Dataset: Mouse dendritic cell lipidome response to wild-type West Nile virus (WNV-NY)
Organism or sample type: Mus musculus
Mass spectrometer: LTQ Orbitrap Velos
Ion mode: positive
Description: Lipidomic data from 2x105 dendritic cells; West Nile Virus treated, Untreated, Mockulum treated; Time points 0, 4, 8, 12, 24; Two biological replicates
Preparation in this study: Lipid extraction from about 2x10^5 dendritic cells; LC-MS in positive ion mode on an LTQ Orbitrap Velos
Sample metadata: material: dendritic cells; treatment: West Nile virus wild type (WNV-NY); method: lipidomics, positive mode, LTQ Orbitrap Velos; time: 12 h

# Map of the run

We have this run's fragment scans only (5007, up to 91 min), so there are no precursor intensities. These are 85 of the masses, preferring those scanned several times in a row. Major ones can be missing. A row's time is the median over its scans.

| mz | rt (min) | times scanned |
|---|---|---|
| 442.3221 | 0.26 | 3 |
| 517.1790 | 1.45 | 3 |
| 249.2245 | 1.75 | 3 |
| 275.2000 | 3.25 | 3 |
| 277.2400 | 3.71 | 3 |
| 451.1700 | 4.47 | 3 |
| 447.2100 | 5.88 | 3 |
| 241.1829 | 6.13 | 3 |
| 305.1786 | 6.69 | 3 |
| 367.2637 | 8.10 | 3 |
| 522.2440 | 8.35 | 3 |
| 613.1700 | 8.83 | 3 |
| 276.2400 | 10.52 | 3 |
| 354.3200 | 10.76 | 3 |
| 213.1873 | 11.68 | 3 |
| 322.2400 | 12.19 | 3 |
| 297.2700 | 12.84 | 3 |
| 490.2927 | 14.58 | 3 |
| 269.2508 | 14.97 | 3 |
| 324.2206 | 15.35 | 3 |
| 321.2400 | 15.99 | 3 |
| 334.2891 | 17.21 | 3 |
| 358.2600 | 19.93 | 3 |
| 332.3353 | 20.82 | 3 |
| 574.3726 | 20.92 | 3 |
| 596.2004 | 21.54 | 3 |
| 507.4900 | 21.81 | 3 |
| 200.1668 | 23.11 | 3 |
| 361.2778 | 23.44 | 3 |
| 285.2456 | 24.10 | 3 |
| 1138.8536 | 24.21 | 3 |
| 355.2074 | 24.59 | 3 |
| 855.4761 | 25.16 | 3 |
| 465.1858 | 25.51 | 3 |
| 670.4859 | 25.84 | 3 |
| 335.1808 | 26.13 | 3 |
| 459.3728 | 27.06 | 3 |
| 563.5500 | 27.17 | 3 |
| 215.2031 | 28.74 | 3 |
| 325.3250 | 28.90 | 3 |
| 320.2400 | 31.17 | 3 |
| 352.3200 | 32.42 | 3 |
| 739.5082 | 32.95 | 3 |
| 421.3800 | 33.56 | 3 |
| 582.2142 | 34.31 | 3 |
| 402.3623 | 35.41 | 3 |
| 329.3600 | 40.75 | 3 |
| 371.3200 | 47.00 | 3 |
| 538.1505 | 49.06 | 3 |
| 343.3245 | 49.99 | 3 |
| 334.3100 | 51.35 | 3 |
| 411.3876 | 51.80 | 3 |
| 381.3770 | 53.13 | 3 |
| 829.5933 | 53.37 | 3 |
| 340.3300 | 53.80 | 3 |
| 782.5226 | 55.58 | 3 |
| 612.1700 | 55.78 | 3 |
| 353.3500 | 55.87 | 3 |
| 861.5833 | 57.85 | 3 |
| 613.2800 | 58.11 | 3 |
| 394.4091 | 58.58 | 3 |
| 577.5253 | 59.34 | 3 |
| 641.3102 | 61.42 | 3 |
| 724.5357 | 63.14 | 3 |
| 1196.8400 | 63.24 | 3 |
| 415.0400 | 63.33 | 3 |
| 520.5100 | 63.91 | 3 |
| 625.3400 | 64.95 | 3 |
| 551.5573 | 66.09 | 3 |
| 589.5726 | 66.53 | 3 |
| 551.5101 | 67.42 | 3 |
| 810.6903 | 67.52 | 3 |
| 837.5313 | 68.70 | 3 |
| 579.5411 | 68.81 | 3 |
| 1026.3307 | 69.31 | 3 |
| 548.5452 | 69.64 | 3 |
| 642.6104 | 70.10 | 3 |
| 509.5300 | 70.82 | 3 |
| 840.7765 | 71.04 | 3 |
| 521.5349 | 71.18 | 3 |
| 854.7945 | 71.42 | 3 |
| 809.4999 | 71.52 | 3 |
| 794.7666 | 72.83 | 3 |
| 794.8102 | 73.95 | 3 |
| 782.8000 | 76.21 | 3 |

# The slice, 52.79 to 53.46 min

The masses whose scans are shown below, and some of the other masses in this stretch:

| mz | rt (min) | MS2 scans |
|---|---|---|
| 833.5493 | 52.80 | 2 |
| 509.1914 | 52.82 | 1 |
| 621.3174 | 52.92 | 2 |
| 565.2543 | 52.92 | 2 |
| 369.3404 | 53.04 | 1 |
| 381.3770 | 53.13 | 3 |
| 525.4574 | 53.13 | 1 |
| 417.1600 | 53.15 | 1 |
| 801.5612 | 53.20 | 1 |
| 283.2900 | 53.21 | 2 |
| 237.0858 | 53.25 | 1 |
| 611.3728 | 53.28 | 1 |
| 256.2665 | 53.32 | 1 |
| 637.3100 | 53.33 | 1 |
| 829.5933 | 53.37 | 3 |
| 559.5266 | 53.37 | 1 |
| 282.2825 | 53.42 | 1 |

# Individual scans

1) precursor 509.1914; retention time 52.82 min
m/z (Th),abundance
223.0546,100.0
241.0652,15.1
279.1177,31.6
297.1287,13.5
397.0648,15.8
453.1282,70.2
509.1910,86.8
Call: Likely metal adduct ion.

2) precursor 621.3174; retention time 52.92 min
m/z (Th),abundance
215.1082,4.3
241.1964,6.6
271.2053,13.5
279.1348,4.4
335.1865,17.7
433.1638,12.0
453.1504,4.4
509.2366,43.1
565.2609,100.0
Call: Composition C33H51O7P2+; not identified further. This scan alone may not settle the call.

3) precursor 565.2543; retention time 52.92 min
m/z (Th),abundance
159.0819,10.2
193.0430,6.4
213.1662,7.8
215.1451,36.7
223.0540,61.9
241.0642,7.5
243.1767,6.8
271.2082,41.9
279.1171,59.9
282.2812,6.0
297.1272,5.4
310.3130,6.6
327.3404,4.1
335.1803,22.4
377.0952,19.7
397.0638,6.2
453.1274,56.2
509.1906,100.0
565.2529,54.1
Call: Tentative composition C29H43O7P2+.
Peak formulas, by exact mass:
565.2529 C29H43O7P2+ precursor
509.1906 C25H35O7P2+
453.1274 C21H27O7P2+
397.0638 C17H19O7P2+
377.0952 C15H23O7P2+
271.2082 C19H27O+
243.1767 C17H23O+
241.0642 C11H14O4P+
215.1451 C15H19O+
213.1662 C16H21+
159.0819 C11H11O+

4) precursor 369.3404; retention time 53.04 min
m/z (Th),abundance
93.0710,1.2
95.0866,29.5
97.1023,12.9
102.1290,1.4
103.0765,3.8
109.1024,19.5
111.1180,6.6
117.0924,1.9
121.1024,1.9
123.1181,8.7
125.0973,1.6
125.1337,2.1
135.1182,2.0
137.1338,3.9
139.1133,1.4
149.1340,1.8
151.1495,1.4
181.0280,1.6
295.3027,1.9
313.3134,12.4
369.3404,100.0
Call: Composition C23H45O3+; not identified further.
Peak formulas, by exact mass:
369.3404 C23H45O3+ precursor
313.3134 C20H41O2+
295.3027 C20H39O+
151.1495 C11H19+
149.1340 C11H17+
139.1133 C9H15O+
137.1338 C10H17+
135.1182 C10H15+
125.1337 C9H17+
125.0973 C8H13O+
123.1181 C9H15+
121.1024 C9H13+
117.0924 C6H13O2+
111.1180 C8H15+
109.1024 C8H13+
103.0765 C5H11O2+
97.1023 C7H13+
95.0866 C7H11+
93.0710 C7H9+

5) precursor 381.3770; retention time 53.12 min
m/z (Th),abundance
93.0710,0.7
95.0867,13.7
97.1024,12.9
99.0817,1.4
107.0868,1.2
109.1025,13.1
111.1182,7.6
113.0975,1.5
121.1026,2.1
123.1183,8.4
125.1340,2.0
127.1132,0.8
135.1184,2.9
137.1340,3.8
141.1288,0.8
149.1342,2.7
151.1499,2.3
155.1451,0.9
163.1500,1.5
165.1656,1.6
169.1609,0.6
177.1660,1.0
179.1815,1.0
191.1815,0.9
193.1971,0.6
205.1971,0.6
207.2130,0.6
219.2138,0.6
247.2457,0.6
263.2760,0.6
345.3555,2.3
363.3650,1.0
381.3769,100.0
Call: C25H49O2+; most likely C25H48O2 as [M+H]+. No structure assigned.
Peak formulas, by exact mass:
381.3769 C25H49O2+ precursor
363.3650 C25H47O+
345.3555 C25H45+
263.2760 C19H35+
207.2130 C15H27+
205.1971 C15H25+
193.1971 C14H25+
191.1815 C14H23+
179.1815 C13H23+
177.1660 C13H21+
169.1609 C11H21O+
165.1656 C12H21+
163.1500 C12H19+
155.1451 C10H19O+
151.1499 C11H19+
149.1342 C11H17+
141.1288 C9H17O+
137.1340 C10H17+
135.1184 C10H15+
127.1132 C8H15O+
125.1340 C9H17+
123.1183 C9H15+
121.1026 C9H13+
113.0975 C7H13O+
111.1182 C8H15+
109.1025 C8H13+
107.0868 C8H11+
99.0817 C6H11O+
97.1024 C7H13+
95.0867 C7H11+
93.0710 C7H9+

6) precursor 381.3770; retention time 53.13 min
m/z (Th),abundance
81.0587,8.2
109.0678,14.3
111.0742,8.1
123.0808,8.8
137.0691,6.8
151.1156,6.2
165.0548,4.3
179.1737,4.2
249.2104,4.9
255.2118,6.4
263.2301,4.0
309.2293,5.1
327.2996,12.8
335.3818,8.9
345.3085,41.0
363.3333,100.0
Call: Composition C25H49O2+; not identified further. This scan alone may not settle the call. Some main peaks are unassigned, so the spectrum may be mixed.

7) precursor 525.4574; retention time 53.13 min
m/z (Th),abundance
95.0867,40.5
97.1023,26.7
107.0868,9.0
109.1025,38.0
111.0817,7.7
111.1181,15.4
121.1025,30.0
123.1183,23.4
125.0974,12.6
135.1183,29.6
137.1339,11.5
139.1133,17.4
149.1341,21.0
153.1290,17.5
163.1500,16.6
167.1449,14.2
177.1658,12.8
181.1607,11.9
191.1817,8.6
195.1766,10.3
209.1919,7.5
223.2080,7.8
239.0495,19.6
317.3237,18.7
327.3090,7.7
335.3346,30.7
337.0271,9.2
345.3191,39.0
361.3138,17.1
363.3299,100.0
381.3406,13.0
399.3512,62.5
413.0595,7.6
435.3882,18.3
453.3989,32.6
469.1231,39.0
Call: Candidate ion formulas, none certain: C32H61O5+ 0.27. Small ions: 111.1181 C8H15+, 97.1023 C7H13+.

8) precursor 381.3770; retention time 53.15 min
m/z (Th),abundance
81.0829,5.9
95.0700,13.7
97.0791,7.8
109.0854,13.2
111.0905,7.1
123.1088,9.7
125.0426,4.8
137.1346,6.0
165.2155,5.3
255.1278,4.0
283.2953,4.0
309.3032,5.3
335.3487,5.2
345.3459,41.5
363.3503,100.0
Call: Composition C25H49O2+; not identified further. This scan alone may not settle the call. Some main peaks are unassigned, so the spectrum may be mixed.

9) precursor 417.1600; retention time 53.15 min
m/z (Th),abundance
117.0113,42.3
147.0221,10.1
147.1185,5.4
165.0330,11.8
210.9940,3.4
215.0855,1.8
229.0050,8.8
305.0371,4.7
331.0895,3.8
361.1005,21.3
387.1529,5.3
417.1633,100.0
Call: [M+H]+ of C19H30O6P2; a weak lead is CC(C)(C)c1ccc(OP2OCC3(COP(O)OC3)CO2)c(C(C)(C)C)c1 or something close to it.
Peak formulas, by exact mass:
417.1633 C19H31O6P2+ precursor
387.1529 C18H29O5P2+
361.1005 C15H23O6P2+
331.0895 C14H21O5P2+
305.0371 C11H15O6P2+
210.9940 C5H9O5P2+
147.1185 C11H15+
147.0221 C5H8O3P+
Structure candidates for C19H30O6P2 [M+H]+, most likely first:
CC(C)(C)c1ccc(OP2OCC3(COP(O)OC3)CO2)c(C(C)(C)C)c1: 0.35
CC(C)(C)c1cccc(C(C)(C)C)c1OP1OCC2(COP(O)OC2)CO1 (in silico): 0.03
not listed: 0.62

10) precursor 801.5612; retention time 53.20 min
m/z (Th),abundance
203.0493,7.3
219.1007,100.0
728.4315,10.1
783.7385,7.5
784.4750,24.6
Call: Tentative composition C48H73N4O6+. Another ion of the same compound would help confirm this.
Peak formulas, by exact mass:
219.1007 C8H15N2O5+

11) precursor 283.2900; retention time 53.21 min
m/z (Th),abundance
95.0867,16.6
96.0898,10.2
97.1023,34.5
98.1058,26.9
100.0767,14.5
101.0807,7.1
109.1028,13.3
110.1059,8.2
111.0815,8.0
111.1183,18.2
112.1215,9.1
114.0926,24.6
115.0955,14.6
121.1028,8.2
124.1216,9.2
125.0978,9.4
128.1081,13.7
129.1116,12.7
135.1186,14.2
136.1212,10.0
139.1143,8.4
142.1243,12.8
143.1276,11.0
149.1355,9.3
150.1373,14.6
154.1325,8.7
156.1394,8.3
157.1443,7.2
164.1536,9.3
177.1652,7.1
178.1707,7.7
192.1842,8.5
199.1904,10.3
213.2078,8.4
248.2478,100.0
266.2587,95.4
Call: No confident match or formula.

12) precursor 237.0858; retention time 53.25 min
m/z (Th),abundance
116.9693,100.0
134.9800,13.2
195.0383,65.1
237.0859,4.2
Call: Probably not a sample metabolite as such: calcium adduct ion, CaC8H21O3S+.

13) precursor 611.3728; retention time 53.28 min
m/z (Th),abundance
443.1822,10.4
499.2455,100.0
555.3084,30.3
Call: Tentative composition C40H52O3P+. Likely class: Benzene and substituted derivatives.
Peak formulas, by exact mass:
555.3084 C36H44O3P+
499.2455 C32H36O3P+
443.1822 C28H28O3P+
Structure candidates for C40H51O3P [M+H]+, most likely first:
CC(C)(C)c1ccc(OP(Oc2ccc(-c3ccccc3)cc2)Oc2ccc(C(C)(C)C)cc2C(C)(C)C)c(C(C)(C)C)c1 (in silico): 0.10
not listed: 0.90

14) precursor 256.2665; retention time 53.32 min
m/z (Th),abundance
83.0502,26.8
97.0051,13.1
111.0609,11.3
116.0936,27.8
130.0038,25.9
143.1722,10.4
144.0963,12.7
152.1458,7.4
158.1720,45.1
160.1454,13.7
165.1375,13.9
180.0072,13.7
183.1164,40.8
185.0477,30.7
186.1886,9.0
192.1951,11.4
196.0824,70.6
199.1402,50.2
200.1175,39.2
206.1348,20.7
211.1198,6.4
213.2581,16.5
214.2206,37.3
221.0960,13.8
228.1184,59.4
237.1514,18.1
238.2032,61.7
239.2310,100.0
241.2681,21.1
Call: Neutral losses: C3H6 to 214.2206.

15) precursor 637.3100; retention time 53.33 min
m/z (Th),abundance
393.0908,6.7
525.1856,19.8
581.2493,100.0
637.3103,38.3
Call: Candidate ion formulas, none certain: C29H49O15+ 0.35. Neutral losses: C4H8 to 581.2493.

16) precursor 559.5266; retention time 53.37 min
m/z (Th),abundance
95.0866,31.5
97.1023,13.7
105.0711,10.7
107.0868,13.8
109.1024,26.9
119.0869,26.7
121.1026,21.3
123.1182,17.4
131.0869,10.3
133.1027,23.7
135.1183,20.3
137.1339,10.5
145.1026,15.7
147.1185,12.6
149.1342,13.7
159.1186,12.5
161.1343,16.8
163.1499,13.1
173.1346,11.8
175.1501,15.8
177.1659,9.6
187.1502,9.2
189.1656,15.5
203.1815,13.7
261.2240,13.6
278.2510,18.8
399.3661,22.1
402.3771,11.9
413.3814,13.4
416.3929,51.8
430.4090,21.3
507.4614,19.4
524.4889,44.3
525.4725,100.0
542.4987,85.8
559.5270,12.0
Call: Candidate ion formulas, none certain: C36H67N2O2+ 0.36. Neutral losses: NH3 to 542.4987, H2O + NH3 to 524.4889. Small ions: 97.1023 C7H13+.

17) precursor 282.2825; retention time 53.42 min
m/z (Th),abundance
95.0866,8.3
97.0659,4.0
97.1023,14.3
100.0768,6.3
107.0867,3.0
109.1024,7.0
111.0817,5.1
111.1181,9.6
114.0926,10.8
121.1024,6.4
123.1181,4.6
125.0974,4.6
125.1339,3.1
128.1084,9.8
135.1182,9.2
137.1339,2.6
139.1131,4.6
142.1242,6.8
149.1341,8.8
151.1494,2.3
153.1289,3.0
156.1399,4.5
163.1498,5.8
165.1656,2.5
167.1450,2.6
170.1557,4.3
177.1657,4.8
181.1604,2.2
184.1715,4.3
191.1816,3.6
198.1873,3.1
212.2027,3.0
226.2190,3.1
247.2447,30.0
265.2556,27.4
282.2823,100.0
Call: A weak lead: FA 18:1 amide, C18H35NO, [M+H]+.
Peak formulas, by exact mass:
282.2823 C18H36NO+ precursor
265.2556 C18H33O+
247.2447 C18H31+
226.2190 C14H28NO+
212.2027 C13H26NO+
198.1873 C12H24NO+
184.1715 C11H22NO+
181.1604 C12H21O+
170.1557 C10H20NO+
167.1450 C11H19O+
165.1656 C12H21+
156.1399 C9H18NO+
153.1289 C10H17O+
151.1494 C11H19+
149.1341 C11H17+
142.1242 C8H16NO+
139.1131 C9H15O+
137.1339 C10H17+
135.1182 C10H15+
128.1084 C7H14NO+
125.1339 C9H17+
125.0974 C8H13O+
123.1181 C9H15+
121.1024 C9H13+
114.0926 C6H12NO+
111.1181 C8H15+
111.0817 C7H11O+
109.1024 C8H13+
107.0867 C8H11+
100.0768 C5H10NO+
97.1023 C7H13+
97.0659 C6H9O+
95.0866 C7H11+

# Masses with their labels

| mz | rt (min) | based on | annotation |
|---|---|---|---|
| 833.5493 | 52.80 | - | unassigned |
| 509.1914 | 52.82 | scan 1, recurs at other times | probably a metal adduct ion (perhaps background, or a peak's tail) |
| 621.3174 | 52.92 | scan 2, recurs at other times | probably C33H51O7P2+ (perhaps background, or a peak's tail) |
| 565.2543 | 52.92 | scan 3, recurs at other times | tentatively C29H43O7P2+ (perhaps background, or a peak's tail) |
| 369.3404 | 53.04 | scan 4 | C23H45O3+ |
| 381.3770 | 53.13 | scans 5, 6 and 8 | probably C25H48O2 [M+H]+ |
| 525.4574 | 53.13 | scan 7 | unassigned |
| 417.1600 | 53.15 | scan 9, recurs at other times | tentatively CC(C)(C)c1ccc(OP2OCC3(COP(O)OC3)CO2)c(C(C)(C)C)c1 or an isomer, C19H30O6P2 [M+H]+, usually a lab contaminant (perhaps background, or a peak's tail) |
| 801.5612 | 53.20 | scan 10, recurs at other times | tentatively C48H73N4O6+ (perhaps background, or a peak's tail) |
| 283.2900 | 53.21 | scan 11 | unassigned |
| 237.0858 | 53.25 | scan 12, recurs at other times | probably a calcium adduct ion (perhaps background, or a peak's tail) |
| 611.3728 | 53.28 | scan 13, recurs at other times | tentatively C40H52O3P+ (perhaps background, or a peak's tail) |
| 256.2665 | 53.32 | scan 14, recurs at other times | unassigned (perhaps background, or a peak's tail) |
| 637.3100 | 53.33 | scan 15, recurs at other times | unassigned (perhaps background, or a peak's tail) |
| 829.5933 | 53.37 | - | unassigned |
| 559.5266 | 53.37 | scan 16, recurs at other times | unassigned (perhaps background, or a peak's tail) |
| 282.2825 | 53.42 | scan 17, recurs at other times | tentatively FA 18:1 amide, C18H35NO [M+H]+, usually a lab contaminant (perhaps background, or a peak's tail) |